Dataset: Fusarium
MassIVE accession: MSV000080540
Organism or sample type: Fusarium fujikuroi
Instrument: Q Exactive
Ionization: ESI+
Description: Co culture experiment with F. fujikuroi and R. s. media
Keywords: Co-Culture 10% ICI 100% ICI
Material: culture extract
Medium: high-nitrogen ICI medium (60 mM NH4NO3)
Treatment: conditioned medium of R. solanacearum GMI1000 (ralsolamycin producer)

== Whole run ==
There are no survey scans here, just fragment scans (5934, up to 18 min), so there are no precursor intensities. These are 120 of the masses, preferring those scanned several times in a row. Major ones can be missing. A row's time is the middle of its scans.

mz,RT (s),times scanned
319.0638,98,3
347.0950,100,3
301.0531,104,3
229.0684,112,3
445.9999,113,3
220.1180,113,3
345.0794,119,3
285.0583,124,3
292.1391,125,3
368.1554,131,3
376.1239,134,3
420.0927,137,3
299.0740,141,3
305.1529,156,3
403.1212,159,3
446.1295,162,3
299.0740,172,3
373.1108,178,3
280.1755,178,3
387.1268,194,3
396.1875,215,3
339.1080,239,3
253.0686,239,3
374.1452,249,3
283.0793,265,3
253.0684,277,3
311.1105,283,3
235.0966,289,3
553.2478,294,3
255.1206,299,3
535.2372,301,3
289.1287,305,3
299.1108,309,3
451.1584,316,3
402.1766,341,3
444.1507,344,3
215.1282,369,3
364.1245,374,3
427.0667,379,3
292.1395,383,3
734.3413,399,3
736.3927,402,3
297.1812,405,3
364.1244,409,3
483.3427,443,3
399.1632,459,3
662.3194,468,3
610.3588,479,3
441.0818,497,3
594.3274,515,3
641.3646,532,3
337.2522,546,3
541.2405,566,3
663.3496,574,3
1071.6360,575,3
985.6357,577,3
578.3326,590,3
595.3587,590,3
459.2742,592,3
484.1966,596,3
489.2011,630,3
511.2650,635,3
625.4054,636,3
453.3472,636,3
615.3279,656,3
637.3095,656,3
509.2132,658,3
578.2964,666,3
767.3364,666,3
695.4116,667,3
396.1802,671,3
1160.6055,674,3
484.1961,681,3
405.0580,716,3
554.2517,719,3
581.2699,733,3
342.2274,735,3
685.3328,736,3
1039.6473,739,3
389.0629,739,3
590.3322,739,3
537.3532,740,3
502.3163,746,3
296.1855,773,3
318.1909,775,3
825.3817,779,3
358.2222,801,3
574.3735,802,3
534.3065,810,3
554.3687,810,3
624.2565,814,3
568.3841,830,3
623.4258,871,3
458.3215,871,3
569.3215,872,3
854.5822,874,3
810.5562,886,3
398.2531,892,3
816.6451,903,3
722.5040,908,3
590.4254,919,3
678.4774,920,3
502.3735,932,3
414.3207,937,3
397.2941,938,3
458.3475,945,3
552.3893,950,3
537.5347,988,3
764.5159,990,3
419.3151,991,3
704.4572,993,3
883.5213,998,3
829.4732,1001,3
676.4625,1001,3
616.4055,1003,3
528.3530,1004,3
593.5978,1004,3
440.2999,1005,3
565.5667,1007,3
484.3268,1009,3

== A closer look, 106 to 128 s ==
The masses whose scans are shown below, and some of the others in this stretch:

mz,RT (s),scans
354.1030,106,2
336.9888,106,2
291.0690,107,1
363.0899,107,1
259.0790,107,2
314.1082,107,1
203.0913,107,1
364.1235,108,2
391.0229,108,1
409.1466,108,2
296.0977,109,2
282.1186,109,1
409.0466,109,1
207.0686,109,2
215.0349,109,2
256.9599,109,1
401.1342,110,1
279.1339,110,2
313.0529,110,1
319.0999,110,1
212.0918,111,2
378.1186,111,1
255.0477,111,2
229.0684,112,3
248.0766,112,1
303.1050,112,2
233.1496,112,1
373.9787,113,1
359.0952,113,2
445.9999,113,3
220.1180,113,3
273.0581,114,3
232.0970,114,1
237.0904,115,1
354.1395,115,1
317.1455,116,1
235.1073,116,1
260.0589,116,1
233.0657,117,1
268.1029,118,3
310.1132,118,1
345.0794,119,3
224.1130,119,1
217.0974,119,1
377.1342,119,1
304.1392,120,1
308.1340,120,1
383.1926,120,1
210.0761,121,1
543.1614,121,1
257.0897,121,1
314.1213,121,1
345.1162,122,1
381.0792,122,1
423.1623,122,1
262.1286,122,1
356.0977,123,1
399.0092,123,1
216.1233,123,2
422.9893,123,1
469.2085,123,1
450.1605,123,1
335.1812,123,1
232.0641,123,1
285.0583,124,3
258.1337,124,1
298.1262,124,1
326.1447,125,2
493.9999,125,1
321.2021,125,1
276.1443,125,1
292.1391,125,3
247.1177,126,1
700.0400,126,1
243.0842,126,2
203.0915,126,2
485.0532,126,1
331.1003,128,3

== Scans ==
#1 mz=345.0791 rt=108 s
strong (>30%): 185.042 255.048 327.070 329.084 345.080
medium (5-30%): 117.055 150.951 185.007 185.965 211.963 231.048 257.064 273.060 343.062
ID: C12H18NaO10+; most likely C12H18O10 as [M+Na]+. No structure assigned. Another ion of the same compound would help confirm this. (p = 0.70)

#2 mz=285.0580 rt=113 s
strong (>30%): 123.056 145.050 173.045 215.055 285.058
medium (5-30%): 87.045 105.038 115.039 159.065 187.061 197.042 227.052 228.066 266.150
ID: Ion formula probably C10H14NaO8+. Another ion of the same compound would help confirm this. (p = 0.58)

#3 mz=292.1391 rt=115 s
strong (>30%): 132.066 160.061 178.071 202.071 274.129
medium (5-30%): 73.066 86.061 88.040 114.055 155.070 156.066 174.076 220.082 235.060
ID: C12H22NO7+; most likely C12H21NO7 as [M+H]+. No structure assigned. (p = 0.99) Class: Carboxylic acids and derivatives.

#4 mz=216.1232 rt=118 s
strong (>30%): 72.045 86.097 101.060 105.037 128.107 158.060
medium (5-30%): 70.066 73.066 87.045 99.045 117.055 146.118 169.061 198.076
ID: Ion formula probably C10H18NO4+. (p = 0.65)

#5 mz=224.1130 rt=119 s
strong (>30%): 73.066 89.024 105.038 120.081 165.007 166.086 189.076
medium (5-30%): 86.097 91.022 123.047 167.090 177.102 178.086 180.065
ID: C8H18NO6+; most likely C8H14O6 as [M+NH4]+. No structure assigned.

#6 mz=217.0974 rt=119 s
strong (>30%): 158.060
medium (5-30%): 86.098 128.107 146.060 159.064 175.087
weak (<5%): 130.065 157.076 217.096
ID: Composition C12H13N2O2+; not identified further. (p = 1.00).
Ranked candidates: Bacilsubteramide A, CC(=O)NCCC1(O)C(=O)Nc2ccccc21 as [M+H-H2O]+ 17%; CC(=O)NCC=C1C(=O)Nc2ccccc21 as [M+H]+ (in silico) 3%; something else 80%

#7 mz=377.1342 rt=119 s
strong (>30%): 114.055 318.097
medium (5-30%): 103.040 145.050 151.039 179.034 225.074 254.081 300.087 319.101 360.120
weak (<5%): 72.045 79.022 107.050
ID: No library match. Candidate ion formulas, none certain: C18H21N2O7+, score 0.49. Fragments with one fitting formula: 114.055 C5H8NO2+, 103.040 C4H7O3+.

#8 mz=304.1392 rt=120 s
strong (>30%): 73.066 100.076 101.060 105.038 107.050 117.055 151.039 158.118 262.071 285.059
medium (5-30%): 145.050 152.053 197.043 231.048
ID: Ion formula probably C13H22NO7+. A better scan would help confirm this. (p = 0.70)

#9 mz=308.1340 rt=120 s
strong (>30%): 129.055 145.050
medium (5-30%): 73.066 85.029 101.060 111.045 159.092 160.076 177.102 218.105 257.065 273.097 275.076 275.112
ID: C12H22NO8+; most likely C12H18O8 as [M+NH4]+. No structure assigned. (p = 0.85)

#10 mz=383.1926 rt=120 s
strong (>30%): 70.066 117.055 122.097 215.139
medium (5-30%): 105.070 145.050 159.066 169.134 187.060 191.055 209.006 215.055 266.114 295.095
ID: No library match. No confident formula. Fragments with one fitting formula: 122.097 C8H12N+, 117.055 C5H9O3+, 105.070 C8H9+.

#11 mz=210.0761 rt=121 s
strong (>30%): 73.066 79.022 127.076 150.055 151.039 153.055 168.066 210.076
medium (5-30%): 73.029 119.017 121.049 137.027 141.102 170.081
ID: C10H12NO4+; most likely C10H11NO4 as [M+H]+. No structure assigned. (p = 0.83)

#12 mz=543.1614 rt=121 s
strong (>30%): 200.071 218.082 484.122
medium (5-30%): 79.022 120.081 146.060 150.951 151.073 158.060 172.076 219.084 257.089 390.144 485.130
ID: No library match. No confident formula. Fragments with one fitting formula: 120.081 C8H10N+.

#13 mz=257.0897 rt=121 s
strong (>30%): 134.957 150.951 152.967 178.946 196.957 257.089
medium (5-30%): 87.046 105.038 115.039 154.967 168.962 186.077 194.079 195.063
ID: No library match. No confident formula. Fragments with one fitting formula: 115.039 C5H7O3+.

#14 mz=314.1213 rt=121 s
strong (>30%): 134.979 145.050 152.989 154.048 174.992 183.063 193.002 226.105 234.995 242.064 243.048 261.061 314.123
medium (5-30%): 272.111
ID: Elutes with scan 3, and the two masses fit one molecule, C12H21NO7, as [M+H]+ there and [M+Na]+ here. So this ion is probably C12H21NNaO7+.

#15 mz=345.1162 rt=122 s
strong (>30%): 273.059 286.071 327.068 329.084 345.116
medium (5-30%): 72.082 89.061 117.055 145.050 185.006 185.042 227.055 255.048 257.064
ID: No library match. No confident formula. Fragments with one fitting formula: 117.055 C5H9O3+, 89.061 C4H9O2+.

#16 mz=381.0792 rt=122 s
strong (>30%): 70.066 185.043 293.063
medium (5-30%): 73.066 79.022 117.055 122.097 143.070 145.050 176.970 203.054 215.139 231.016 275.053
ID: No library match. No confident formula. Fragments with one fitting formula: 122.097 C8H12N+, 117.055 C5H9O3+.

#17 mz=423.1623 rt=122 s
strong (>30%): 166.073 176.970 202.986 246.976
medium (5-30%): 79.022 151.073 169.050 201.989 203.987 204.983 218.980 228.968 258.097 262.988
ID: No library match. No confident formula.

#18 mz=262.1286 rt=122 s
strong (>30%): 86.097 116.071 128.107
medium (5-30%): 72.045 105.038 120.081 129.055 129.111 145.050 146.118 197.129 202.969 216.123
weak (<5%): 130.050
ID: C11H20NO6+; most likely C11H19NO6 as [M+H]+. No structure assigned. (p = 0.82)

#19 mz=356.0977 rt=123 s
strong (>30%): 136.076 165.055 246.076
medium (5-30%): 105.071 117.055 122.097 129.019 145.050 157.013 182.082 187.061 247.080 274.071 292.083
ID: Composition C15H18NO9+; not identified further. (p = 1.00) Class: Carboxylic acids and derivatives.

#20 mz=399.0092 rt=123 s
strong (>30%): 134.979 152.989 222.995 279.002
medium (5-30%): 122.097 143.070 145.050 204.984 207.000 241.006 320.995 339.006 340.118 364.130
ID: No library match. No confident formula. Fragments with one fitting formula: 122.097 C8H12N+.

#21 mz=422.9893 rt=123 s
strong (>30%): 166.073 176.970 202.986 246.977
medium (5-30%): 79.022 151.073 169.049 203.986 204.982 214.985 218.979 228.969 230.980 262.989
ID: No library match. No confident formula.

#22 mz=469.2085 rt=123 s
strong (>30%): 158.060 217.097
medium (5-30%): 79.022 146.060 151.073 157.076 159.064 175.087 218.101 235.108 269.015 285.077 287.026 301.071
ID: Ion formula probably C24H29N4O6+. Another ion of the same compound would help confirm this. (p = 0.89)

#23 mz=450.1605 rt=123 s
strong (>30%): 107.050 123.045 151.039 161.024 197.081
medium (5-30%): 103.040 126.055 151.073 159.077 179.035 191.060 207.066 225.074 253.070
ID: Ion formula probably C18H28NO12+. (p = 0.84)

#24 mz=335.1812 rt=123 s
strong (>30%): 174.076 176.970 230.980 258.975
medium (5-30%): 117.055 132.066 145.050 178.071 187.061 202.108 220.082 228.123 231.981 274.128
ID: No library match. No confident formula. Fragments with one fitting formula: 132.066 C5H10NO3+, 117.055 C5H9O3+.

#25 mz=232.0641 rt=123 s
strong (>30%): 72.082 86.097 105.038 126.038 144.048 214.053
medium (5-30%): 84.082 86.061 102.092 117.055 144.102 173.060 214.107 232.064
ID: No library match. No confident formula. Precursor loses H2O to 214.053. Fragments with one fitting formula: 144.102 C7H14NO2+, 117.055 C5H9O3+, 102.092 C5H12NO+, 86.097 C5H12N+, 86.061 C4H8NO+.

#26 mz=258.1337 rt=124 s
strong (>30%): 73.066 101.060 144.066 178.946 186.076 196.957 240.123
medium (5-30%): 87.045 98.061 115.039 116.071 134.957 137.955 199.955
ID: Ion formula probably C12H20NO5+. This spectrum alone may not be enough to confirm it. (p = 0.56)

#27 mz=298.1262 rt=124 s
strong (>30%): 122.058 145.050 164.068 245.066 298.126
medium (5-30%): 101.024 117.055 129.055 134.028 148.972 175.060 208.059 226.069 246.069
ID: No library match. Candidate ion formulas, none certain: C12H21NNaO6+, score 0.09. Fragments with one fitting formula: 129.055 C6H9O3+, 117.055 C5H9O3+, 101.024 C4H5O3+.

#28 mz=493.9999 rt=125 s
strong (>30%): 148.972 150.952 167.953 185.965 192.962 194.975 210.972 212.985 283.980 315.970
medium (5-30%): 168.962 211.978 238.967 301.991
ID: Reads as inorganic or metal-containing ion. (p = 0.80)

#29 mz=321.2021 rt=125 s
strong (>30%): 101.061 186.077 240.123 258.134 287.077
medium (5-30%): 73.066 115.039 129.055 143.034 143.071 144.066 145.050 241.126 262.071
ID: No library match. Candidate ion formulas, none certain: C14H29N2O6+, score 0.15. Fragments with one fitting formula: 144.066 C6H10NO3+, 129.055 C6H9O3+, 115.039 C5H7O3+, 101.061 C5H9O2+.

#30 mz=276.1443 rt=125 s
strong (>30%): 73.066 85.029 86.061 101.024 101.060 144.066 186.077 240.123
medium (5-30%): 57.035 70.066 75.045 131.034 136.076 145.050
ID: Ion formula probably C12H22NO6+. This spectrum alone may not be enough to confirm it. (p = 0.62)

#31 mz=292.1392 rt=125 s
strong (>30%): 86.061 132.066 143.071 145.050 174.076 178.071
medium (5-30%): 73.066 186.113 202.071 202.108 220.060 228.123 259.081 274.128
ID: C12H22NO7+; most likely C12H21NO7 as [M+H]+. No structure assigned. (p = 0.95)

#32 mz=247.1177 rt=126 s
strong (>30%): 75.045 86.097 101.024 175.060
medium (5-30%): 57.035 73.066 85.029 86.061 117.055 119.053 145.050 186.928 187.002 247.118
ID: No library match. No confident formula. Fragments with one fitting formula: 117.055 C5H9O3+, 101.024 C4H5O3+, 86.097 C5H12N+, 86.061 C4H8NO+, 85.029 C4H5O2+.

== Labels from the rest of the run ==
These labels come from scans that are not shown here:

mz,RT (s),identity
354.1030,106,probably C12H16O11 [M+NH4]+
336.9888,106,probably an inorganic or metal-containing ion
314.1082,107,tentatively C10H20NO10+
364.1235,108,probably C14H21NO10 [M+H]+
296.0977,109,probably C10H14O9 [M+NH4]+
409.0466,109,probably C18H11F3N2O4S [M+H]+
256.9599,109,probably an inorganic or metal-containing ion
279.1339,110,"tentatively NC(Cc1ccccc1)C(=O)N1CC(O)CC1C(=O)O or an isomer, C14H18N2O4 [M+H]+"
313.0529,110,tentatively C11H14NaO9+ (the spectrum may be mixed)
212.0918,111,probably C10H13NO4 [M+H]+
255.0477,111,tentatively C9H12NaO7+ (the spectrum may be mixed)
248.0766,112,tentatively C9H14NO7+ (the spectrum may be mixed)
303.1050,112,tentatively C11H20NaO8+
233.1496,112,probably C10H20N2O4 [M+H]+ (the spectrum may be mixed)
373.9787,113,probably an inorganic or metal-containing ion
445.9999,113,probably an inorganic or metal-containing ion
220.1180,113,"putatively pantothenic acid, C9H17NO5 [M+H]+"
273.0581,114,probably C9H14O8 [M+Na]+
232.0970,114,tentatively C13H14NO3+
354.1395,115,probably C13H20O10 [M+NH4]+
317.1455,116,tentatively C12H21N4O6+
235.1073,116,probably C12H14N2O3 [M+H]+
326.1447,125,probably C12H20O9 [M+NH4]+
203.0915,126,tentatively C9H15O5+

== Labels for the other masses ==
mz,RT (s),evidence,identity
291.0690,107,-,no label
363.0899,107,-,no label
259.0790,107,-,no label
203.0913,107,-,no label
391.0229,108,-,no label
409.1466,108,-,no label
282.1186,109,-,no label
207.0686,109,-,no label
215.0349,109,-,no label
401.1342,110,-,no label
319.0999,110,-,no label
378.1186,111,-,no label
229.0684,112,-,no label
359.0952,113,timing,probably [M+Na]+ of the molecule that gives 354.1395 (C13H20O10)
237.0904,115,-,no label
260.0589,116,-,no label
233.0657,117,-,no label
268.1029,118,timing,probably [M+NH4]+ of the molecule that gives 273.0581 (C9H14O8)
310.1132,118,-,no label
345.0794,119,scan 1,probably C12H18O10 [M+Na]+
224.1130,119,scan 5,probably C8H14O6 [M+NH4]+
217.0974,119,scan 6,C12H13N2O2+
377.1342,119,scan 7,no label
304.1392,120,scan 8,tentatively C13H22NO7+
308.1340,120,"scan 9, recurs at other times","probably C12H18O8 [M+NH4]+ (perhaps background, or a peak's tail)"
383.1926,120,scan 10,no label
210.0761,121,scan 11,probably C10H11NO4 [M+H]+
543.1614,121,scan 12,no label
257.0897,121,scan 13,no label
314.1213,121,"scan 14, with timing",probably [M+Na]+ of the molecule that gives 292.1391 (C12H21NO7)
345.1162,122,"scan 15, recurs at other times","no label (perhaps background, or a peak's tail)"
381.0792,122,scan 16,no label
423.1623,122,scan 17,no label
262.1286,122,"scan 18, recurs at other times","probably C11H19NO6 [M+H]+ (perhaps background, or a peak's tail)"
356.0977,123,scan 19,C15H18NO9+
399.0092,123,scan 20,no label
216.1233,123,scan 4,tentatively C10H18NO4+
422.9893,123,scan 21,no label
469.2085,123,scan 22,tentatively C24H29N4O6+
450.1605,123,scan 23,tentatively C18H28NO12+
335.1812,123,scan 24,no label
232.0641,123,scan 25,no label
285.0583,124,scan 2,tentatively C10H14NaO8+
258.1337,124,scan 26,tentatively C12H20NO5+
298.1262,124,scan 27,no label
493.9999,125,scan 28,probably an inorganic or metal-containing ion
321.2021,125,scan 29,no label
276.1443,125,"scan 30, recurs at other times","tentatively C12H22NO6+ (perhaps background, or a peak's tail)"
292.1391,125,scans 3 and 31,probably C12H21NO7 [M+H]+
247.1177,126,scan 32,no label
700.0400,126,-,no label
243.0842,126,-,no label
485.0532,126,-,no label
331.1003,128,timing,probably [M+Na]+ of the molecule that gives 326.1447 (C12H20O9)

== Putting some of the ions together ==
- At 114 s, 2 masses probably come from one molecule, C9H14O8: 273.0581 [M+Na]+ and 268.1029 [M+NH4]+.
- At 115 s, 2 masses probably come from one molecule, C13H20O10: 354.1395 [M+NH4]+ and 359.0952 [M+Na]+.
- At 125 s, 2 masses probably come from one molecule, C12H20O9: 326.1447 [M+NH4]+ and 331.1003 [M+Na]+.
- At 125 s, 2 masses probably come from one molecule, C12H21NO7: 292.1391 [M+H]+ and 314.1213 [M+Na]+.